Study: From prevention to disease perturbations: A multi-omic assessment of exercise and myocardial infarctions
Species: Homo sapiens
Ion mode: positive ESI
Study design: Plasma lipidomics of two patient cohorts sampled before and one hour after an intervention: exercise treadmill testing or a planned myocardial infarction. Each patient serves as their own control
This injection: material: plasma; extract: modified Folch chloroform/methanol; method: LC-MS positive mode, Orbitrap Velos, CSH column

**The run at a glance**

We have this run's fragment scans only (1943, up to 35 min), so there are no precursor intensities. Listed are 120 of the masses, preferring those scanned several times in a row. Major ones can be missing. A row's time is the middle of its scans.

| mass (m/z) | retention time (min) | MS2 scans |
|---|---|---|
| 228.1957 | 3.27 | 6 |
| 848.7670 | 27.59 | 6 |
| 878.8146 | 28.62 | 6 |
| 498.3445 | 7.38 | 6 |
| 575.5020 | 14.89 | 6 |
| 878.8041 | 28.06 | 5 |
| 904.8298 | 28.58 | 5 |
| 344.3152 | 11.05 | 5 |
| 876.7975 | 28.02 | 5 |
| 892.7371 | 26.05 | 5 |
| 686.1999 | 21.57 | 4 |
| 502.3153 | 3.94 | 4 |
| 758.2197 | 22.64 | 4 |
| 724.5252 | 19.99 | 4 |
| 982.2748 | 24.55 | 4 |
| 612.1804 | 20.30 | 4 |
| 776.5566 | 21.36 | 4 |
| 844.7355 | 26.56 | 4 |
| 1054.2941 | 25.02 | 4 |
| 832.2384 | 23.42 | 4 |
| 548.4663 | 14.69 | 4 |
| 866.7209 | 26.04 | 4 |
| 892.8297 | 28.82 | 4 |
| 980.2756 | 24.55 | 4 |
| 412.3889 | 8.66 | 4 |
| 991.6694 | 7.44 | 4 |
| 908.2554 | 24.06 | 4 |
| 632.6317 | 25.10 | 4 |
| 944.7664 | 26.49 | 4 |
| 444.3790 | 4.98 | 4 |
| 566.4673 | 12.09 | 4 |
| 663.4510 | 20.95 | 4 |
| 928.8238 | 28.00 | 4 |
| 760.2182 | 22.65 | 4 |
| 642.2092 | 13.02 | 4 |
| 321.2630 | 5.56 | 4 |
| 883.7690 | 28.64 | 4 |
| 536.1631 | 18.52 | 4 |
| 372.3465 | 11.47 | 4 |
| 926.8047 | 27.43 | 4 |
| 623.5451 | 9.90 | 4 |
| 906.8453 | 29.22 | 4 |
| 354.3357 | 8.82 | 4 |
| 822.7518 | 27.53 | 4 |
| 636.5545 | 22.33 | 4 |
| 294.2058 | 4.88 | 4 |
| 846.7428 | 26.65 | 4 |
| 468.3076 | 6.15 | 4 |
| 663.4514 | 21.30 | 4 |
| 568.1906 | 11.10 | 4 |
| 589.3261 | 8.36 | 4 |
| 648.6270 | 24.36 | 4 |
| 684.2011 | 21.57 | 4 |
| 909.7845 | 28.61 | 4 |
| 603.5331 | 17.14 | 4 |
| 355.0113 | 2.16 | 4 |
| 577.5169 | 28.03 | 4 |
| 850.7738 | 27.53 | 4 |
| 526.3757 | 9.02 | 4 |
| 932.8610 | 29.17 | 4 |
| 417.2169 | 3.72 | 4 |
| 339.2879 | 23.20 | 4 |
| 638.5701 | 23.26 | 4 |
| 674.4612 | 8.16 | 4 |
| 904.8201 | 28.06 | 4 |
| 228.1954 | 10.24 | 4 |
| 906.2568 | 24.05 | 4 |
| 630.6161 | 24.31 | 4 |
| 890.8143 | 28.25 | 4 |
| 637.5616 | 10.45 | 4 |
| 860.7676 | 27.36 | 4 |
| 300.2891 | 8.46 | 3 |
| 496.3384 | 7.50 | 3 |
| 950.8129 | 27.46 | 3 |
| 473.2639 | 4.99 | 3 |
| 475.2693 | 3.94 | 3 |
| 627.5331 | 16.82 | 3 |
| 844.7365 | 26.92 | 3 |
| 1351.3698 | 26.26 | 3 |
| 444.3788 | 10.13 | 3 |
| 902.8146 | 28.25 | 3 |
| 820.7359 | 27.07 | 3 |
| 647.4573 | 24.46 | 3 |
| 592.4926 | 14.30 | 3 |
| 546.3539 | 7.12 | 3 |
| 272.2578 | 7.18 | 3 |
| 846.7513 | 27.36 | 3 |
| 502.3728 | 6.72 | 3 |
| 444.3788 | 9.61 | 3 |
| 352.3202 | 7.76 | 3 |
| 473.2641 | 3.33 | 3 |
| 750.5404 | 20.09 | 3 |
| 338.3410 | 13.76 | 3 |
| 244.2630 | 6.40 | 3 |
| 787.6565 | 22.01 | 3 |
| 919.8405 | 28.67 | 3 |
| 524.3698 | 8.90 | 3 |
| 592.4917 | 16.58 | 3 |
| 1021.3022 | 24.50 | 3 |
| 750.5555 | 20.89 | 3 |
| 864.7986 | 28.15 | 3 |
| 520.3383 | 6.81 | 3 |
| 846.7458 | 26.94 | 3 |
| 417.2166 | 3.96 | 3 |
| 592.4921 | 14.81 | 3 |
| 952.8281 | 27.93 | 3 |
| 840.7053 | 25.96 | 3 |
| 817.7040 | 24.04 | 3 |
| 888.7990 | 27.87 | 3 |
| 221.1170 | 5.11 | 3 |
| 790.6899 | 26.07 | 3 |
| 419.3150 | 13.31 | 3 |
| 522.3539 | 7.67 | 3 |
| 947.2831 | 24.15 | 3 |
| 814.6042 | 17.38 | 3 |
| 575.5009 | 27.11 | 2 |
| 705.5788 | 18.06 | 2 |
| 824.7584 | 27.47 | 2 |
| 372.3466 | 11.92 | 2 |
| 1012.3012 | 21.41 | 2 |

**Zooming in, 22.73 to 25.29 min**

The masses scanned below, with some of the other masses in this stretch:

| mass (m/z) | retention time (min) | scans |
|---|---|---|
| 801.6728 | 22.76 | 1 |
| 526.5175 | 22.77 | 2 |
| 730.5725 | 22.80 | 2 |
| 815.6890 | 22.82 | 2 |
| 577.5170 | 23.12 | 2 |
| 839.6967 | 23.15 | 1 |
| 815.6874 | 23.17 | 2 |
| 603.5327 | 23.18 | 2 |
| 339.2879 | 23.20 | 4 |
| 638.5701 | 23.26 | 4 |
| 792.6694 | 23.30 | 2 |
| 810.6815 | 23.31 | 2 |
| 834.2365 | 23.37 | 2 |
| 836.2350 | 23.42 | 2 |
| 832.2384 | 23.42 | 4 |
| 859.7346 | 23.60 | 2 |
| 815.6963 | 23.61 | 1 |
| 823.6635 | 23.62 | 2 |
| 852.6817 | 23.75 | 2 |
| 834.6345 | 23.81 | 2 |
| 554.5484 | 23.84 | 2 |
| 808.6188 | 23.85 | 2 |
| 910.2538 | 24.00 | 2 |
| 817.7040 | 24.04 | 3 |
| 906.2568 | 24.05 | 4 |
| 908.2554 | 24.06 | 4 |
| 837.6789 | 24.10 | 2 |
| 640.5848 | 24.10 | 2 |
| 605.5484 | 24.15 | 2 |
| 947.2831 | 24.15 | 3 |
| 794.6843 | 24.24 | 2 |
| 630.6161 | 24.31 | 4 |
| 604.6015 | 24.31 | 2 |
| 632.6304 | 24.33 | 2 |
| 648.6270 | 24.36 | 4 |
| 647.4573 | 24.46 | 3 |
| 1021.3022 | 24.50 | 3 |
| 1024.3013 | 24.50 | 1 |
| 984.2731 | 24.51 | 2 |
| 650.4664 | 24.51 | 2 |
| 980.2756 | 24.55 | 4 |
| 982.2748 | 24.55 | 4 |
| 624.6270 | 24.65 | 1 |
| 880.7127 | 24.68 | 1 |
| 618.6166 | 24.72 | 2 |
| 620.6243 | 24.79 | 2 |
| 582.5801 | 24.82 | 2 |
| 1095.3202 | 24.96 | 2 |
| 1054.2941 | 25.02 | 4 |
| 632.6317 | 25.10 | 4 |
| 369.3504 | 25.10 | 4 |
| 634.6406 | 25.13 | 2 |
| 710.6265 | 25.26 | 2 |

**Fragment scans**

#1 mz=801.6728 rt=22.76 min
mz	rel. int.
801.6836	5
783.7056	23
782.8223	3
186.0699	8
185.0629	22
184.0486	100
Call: Tentatively the lipid SM 41:2;O2 (C46H91N2O6P, [M+H]+). The selected precursor is its M+2 isotope peak. Estimated probability 0.58.

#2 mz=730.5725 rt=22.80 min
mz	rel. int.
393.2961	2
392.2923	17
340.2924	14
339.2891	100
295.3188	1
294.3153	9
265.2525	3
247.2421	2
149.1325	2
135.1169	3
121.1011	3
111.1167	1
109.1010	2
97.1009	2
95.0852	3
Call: Composition C41H81NO7P+; not identified further. Estimated probability 0.99. Class: Glycerophospholipids.
Fragment ions: 392.2923 = C20H43NO4P+ | 339.2891 = C21H39O3+ | 294.3153 = C20H40N+

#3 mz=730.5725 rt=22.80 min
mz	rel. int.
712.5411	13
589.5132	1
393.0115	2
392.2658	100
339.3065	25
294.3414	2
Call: Best ion formula, uncertain: C41H81NO7P+. A better scan would help confirm this.

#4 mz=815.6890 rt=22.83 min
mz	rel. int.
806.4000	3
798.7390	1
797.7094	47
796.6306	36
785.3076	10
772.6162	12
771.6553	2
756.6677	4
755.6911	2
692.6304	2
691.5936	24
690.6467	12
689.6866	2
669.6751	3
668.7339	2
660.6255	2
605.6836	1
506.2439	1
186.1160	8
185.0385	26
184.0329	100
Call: Best ion formula, uncertain: C47H94N2O6P+. The selected precursor is its M+2 isotope peak.

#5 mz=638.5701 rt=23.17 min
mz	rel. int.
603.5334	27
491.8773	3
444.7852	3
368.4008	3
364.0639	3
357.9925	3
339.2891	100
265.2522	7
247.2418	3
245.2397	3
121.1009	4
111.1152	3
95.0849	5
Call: [M+NH4]+ of DG 18:1_18:1, C39H72O5 (rule-based lipid annotation). Chain lengths come from the fragments; sn-positions and double-bond positions are open.
Fragment ions: 603.5334 = C39H71O4+ (H2O + NH3 lost) | 339.2891 = C21H39O3+ | 265.2522 = C18H33O+ | 121.1009 = C9H13+ | 95.0849 = C7H11+

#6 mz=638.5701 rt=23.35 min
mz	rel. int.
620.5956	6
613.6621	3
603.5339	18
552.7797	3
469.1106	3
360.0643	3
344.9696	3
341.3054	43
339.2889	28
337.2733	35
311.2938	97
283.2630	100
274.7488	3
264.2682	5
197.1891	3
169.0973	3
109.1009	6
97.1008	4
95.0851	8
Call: Level 3: DG 36:2 | C39H72O5 | [M+NH4]+.
Fragment ions: 603.5339 = C39H71O4+ (H2O + NH3 lost) | 341.3054 = C21H41O3+ | 339.2889 = C21H39O3+ | 337.2733 = C21H37O3+ | 311.2938 = C20H39O2+ | 283.2630 = C18H35O2+ | 264.2682 = C18H34N+ | 109.1009 = C8H13+ | 95.0851 = C7H11+

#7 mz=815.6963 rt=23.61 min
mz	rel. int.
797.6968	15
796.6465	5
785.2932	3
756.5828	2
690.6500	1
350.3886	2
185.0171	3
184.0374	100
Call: Composition C47H96N2O6P+; not identified further. Estimated probability 0.94.
Fragment ions: 184.0374 = C4H11NO5P+

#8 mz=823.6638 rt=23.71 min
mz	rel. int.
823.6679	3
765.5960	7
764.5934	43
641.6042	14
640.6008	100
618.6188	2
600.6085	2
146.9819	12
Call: C46H93N2NaO6P+; most likely C46H93N2O6P as [M+Na]+. No structure assigned. Estimated probability 0.92. Class: Sphingolipids.
Fragment ions: 823.6679 = C46H93N2NaO6P+ (precursor) | 764.5934 = C43H84NNaO6P+ (C3H9N lost) | 146.9819 = C2H5NaO4P+

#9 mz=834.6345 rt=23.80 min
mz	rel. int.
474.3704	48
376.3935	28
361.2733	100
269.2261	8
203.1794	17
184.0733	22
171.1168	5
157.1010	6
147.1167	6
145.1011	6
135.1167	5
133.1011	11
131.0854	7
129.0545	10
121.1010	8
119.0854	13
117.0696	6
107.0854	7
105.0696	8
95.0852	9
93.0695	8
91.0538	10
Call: Composition C49H89NO7P+; not identified further. Estimated probability 0.93. Class: Glycerophospholipids.
Fragment ions: 474.3704 = C26H53NO4P+ | 376.3935 = C26H50N+ | 361.2733 = C23H37O3+ | 269.2261 = C20H29+ | 203.1794 = C15H23+ | 184.0733 = C5H15NO4P+ | 171.1168 = C13H15+ | 157.1010 = C12H13+ | 147.1167 = C11H15+ | 145.1011 = C11H13+ | 135.1167 = C10H15+ | 133.1011 = C10H13+ | 131.0854 = C10H11+ | 129.0545 = C6H9O3+ | 121.1010 = C9H13+ | 119.0854 = C9H11+ | 117.0696 = C9H9+ | 107.0854 = C8H11+ | 105.0696 = C8H9+ | 95.0852 = C7H11+ | 93.0695 = C7H9+ | 91.0538 = C7H7+

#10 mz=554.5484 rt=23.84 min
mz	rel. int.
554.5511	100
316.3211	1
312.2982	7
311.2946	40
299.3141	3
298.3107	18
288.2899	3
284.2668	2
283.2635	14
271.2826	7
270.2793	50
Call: Composition C35H72NO3+; not identified further. Estimated probability 0.96.
Fragment ions: 554.5511 = C35H72NO3+ (precursor) | 311.2946 = C20H39O2+ | 298.3107 = C19H40NO+ | 288.2899 = C17H38NO2+ | 283.2635 = C18H35O2+ | 270.2793 = C17H36NO+

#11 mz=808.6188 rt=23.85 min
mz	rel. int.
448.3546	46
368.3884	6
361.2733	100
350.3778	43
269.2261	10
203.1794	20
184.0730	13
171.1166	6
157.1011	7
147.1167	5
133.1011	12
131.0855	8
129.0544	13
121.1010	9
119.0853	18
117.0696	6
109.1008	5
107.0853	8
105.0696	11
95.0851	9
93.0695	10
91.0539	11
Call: Composition C47H87NO7P+; not identified further. Estimated probability 0.99. Class: Glycerophospholipids.
Fragment ions: 448.3546 = C24H51NO4P+ | 368.3884 = C24H50NO+ | 361.2733 = C23H37O3+ | 350.3778 = C24H48N+ | 269.2261 = C20H29+ | 203.1794 = C15H23+ | 184.0730 = C5H15NO4P+ | 171.1166 = C13H15+ | 157.1011 = C12H13+ | 147.1167 = C11H15+ | 133.1011 = C10H13+ | 131.0855 = C10H11+ | 129.0544 = C6H9O3+ | 121.1010 = C9H13+ | 119.0853 = C9H11+ | 117.0696 = C9H9+ | 109.1008 = C8H13+ | 107.0853 = C8H11+ | 105.0696 = C8H9+ | 95.0851 = C7H11+ | 93.0695 = C7H9+ | 91.0539 = C7H7+

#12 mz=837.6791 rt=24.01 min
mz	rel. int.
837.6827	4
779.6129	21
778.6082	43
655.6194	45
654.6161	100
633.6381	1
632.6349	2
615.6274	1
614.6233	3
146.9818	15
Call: C47H95N2NaO6P+; most likely C47H95N2O6P as [M+Na]+. No structure assigned. Estimated probability 0.99. Class: Sphingolipids.
Fragment ions: 837.6827 = C47H95N2NaO6P+ (precursor) | 778.6082 = C44H86NNaO6P+ (C3H9N lost) | 146.9818 = C2H5NaO4P+

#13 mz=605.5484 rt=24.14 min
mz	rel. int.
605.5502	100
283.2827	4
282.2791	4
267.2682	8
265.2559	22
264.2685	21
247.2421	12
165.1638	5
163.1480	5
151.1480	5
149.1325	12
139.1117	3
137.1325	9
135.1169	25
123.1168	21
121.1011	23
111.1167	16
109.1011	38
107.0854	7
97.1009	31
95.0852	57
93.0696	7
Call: Composition C39H73O4+; not identified further. Estimated probability 0.96. Class: Glycerolipids.
Fragment ions: 605.5502 = C39H73O4+ (precursor) | 267.2682 = C18H35O+ | 247.2421 = C18H31+ | 165.1638 = C12H21+ | 163.1480 = C12H19+ | 151.1480 = C11H19+ | 149.1325 = C11H17+ | 139.1117 = C9H15O+ | 137.1325 = C10H17+ | 135.1169 = C10H15+ | 123.1168 = C9H15+ | 121.1011 = C9H13+ | 111.1167 = C8H15+ | 109.1011 = C8H13+ | 107.0854 = C8H11+ | 97.1009 = C7H13+ | 95.0852 = C7H11+ | 93.0696 = C7H9+

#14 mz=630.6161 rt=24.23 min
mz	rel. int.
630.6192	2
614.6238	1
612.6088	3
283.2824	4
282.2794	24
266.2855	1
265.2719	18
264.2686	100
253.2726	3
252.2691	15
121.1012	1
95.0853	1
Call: Fragments are those of a ceramide. Mass fits Cer 18:1;O2/24:1, C42H81NO3, as [M+H-H2O]+.
Fragment ions: 630.6192 = C42H80NO2+ (precursor) | 282.2794 = C18H36NO+ | 264.2686 = C18H34N+ | 252.2691 = C17H34N+

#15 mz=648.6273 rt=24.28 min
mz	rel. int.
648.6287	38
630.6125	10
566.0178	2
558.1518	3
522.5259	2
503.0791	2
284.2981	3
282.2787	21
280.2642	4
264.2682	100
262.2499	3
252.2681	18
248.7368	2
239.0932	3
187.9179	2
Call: Comes out with scan 14, and together they fit one molecule, C42H81NO3, as [M+H-H2O]+ there and [M+H]+ here. Fragments are those of a ceramide. Mass fits Cer 18:1;O2/24:1, C42H81NO3, as [M+H]+.
Fragment ions: 648.6287 = C42H82NO3+ (precursor) | 282.2787 = C18H36NO+ | 280.2642 = C18H34NO+ | 264.2682 = C18H34N+ | 252.2681 = C17H34N+

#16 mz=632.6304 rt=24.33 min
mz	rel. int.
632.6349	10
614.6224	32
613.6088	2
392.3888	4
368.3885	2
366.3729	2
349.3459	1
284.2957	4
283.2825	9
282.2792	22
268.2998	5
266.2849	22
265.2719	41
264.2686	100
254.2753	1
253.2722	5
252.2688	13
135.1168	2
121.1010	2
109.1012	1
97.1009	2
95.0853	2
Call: [M+H-H2O]+ of Cer 18:1;O2/24:0, C42H83NO3 (rule-based lipid annotation). Double-bond positions are not determined.
Fragment ions: 632.6349 = C42H82NO2+ (precursor) | 614.6224 = C42H80NO+ (H2O lost) | 284.2957 = C18H38NO+ | 282.2792 = C18H36NO+ | 268.2998 = C18H38N+ | 266.2849 = C18H36N+ | 264.2686 = C18H34N+ | 252.2688 = C17H34N+

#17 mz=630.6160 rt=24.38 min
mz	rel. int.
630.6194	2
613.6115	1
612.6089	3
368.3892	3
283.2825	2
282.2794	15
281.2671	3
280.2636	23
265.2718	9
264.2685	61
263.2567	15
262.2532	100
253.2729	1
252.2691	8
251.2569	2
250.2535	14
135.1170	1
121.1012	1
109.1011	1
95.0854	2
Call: Lipid: Cer 42:2;O2 (C42H81NO3, [M+H-H2O]+).
Fragment ions: 630.6194 = C42H80NO2+ (precursor) | 282.2794 = C18H36NO+ | 280.2636 = C18H34NO+ | 264.2685 = C18H34N+ | 262.2532 = C18H32N+ | 252.2691 = C17H34N+ | 250.2535 = C17H32N+

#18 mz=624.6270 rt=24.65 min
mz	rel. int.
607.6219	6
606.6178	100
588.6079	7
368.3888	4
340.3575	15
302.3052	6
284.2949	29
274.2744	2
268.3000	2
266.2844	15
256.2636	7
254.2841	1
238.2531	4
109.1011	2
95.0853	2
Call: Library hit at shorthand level: Cer 40:0;O2 | C40H81NO3 | [M+H]+. Belongs to ceramide.
Fragment ions: 606.6178 = C40H80NO2+ (H2O lost) | 588.6079 = C40H78NO+ (2 H2O lost) | 368.3888 = C24H50NO+ | 340.3575 = C22H46NO+ | 302.3052 = C18H40NO2+ | 284.2949 = C18H38NO+ | 274.2744 = C16H36NO2+ | 268.3000 = C18H38N+ | 266.2844 = C18H36N+ | 256.2636 = C16H34NO+ | 254.2841 = C17H36N+ | 238.2531 = C16H32N+ | 109.1011 = C8H13+ | 95.0853 = C7H11+

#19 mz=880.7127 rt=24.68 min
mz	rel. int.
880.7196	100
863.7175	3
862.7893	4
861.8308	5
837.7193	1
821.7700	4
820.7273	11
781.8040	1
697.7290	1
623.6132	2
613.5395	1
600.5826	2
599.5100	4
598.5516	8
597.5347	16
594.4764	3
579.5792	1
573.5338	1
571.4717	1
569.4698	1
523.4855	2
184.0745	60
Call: Lipid: PC O-44:4 (C52H98NO7P, [M+H]+).
Fragment ions: 880.7196 = C52H99NO7P+ (precursor) | 597.5347 = C37H74O3P+

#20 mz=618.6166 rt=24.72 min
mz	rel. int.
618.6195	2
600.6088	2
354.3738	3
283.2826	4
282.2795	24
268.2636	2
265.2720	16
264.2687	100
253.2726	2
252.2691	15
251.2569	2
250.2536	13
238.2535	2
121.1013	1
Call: The fragments point to ceramide: Cer 18:1;O2/23:0, C41H81NO3, [M+H-H2O]+.
Fragment ions: 618.6195 = C41H80NO2+ (precursor) | 282.2795 = C18H36NO+ | 264.2687 = C18H34N+ | 252.2691 = C17H34N+ | 250.2536 = C17H32N+

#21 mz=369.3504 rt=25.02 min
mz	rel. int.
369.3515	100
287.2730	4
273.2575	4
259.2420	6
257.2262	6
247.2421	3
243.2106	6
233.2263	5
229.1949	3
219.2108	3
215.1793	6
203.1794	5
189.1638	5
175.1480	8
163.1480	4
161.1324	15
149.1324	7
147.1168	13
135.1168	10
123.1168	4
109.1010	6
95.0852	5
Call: Composition C27H45+; not identified further. Estimated probability 1.00.
Fragment ions: 369.3515 = C27H45+ (precursor) | 287.2730 = C21H35+ (C6H10 lost) | 273.2575 = C20H33+ (C7H12 lost) | 259.2420 = C19H31+ | 257.2262 = C19H29+ | 247.2421 = C18H31+ | 243.2106 = C18H27+ | 233.2263 = C17H29+ | 229.1949 = C17H25+ | 219.2108 = C16H27+ | 215.1793 = C16H23+ | 203.1794 = C15H23+ | 189.1638 = C14H21+ | 175.1480 = C13H19+ | 163.1480 = C12H19+ | 161.1324 = C12H17+ | 149.1324 = C11H17+ | 147.1168 = C11H15+ | 135.1168 = C10H15+ | 123.1168 = C9H15+ | 109.1010 = C8H13+ | 95.0852 = C7H11+

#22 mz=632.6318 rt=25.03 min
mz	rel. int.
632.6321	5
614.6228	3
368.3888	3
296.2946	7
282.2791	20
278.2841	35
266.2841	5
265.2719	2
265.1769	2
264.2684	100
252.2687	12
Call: Lipid: Cer 42:1;O2 (C42H83NO3, [M+H-H2O]+).
Fragment ions: 632.6321 = C42H82NO2+ (precursor) | 296.2946 = C19H38NO+ | 282.2791 = C18H36NO+ | 278.2841 = C19H36N+ | 266.2841 = C18H36N+ | 264.2684 = C18H34N+ | 252.2687 = C17H34N+

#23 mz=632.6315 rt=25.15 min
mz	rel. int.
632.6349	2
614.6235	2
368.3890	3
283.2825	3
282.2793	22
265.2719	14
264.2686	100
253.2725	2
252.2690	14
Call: Composition C42H82NO2+; not identified further. Estimated probability 1.00.
Fragment ions: 632.6349 = C42H82NO2+ (precursor) | 282.2793 = C18H36NO+ | 264.2686 = C18H34N+ | 252.2690 = C17H34N+

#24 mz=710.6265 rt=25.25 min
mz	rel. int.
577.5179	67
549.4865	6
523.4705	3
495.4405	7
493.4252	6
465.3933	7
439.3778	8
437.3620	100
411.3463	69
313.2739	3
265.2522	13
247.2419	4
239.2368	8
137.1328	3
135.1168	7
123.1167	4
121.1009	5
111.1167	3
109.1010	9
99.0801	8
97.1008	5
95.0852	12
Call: Level 3: TG 40:1 | C43H80O6 | [M+NH4]+.
Fragment ions: 577.5179 = C37H69O4+ | 549.4865 = C35H65O4+ | 495.4405 = C31H59O4+ | 493.4252 = C31H57O4+ | 465.3933 = C29H53O4+ | 439.3778 = C27H51O4+ | 437.3620 = C27H49O4+ | 411.3463 = C25H47O4+ | 265.2522 = C18H33O+ | 247.2419 = C18H31+ | 239.2368 = C16H31O+ | 135.1168 = C10H15+ | 123.1167 = C9H15+ | 121.1009 = C9H13+ | 109.1010 = C8H13+ | 99.0801 = C6H11O+ | 97.1008 = C7H13+ | 95.0852 = C7H11+

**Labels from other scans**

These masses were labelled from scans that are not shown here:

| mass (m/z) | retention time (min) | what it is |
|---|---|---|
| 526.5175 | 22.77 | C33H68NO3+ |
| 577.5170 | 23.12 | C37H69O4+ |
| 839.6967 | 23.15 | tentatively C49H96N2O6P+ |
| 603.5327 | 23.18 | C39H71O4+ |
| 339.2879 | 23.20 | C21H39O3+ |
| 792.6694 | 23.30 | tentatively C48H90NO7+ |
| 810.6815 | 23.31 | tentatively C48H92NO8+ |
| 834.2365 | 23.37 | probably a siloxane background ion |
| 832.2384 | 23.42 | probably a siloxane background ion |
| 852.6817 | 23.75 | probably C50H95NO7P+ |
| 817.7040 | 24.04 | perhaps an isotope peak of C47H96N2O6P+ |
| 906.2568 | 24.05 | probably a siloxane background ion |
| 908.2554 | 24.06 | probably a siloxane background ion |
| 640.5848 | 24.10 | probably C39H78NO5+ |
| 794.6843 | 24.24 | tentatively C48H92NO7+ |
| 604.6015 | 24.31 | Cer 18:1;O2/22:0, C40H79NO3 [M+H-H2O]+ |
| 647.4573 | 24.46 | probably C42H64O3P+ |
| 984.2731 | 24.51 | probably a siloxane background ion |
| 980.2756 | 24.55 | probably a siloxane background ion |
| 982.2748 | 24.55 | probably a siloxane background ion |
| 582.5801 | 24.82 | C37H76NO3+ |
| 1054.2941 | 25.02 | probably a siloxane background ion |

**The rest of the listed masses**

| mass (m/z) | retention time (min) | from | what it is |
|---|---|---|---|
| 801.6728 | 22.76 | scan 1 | perhaps an isotope peak of C46H92N2O6P+ |
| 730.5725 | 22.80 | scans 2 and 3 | C41H81NO7P+ |
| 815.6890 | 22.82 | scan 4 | perhaps an isotope peak of C47H94N2O6P+ |
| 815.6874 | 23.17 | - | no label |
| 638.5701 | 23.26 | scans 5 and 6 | DG 18:1_18:1, C39H72O5 [M+NH4]+ |
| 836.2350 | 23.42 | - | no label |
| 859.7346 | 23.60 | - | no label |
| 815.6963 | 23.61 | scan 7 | C47H96N2O6P+ |
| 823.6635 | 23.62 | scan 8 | probably C46H93N2O6P [M+Na]+ |
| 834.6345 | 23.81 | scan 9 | C49H89NO7P+ |
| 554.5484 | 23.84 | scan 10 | C35H72NO3+ |
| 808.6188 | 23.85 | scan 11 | C47H87NO7P+ |
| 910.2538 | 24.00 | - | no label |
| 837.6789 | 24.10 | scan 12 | probably C47H95N2O6P [M+Na]+ |
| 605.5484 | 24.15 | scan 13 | C39H73O4+ |
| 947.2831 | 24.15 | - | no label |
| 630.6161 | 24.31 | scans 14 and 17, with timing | probably [M+H-H2O]+ of the molecule that gives 648.6270 (Cer 18:1;O2/24:1) |
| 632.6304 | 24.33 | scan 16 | Cer 18:1;O2/24:0, C42H83NO3 [M+H-H2O]+ |
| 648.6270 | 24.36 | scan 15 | Cer 18:1;O2/24:1, C42H81NO3 [M+H]+ |
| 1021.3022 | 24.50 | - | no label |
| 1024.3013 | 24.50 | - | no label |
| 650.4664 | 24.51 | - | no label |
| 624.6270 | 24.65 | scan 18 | putatively Cer 40:0;O2, C40H81NO3 [M+H]+ |
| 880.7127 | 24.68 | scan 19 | PC O-44:4, C52H98NO7P [M+H]+ |
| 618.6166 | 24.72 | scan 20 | Cer 18:1;O2/23:0, C41H81NO3 [M+H-H2O]+ |
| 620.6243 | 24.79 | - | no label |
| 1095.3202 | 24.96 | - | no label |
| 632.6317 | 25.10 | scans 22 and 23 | Cer 42:1;O2, C42H83NO3 [M+H-H2O]+ |
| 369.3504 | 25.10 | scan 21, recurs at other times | C27H45+ (perhaps background, or a peak's tail) |
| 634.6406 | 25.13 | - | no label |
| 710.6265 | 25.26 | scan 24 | TG 40:1, C43H80O6 [M+NH4]+ |

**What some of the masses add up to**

- At 24.36 min, 2 masses probably come from one molecule, Cer 18:1;O2/24:1 (C42H81NO3): 648.6270 [M+H]+ and 630.6161 [M+H-H2O]+.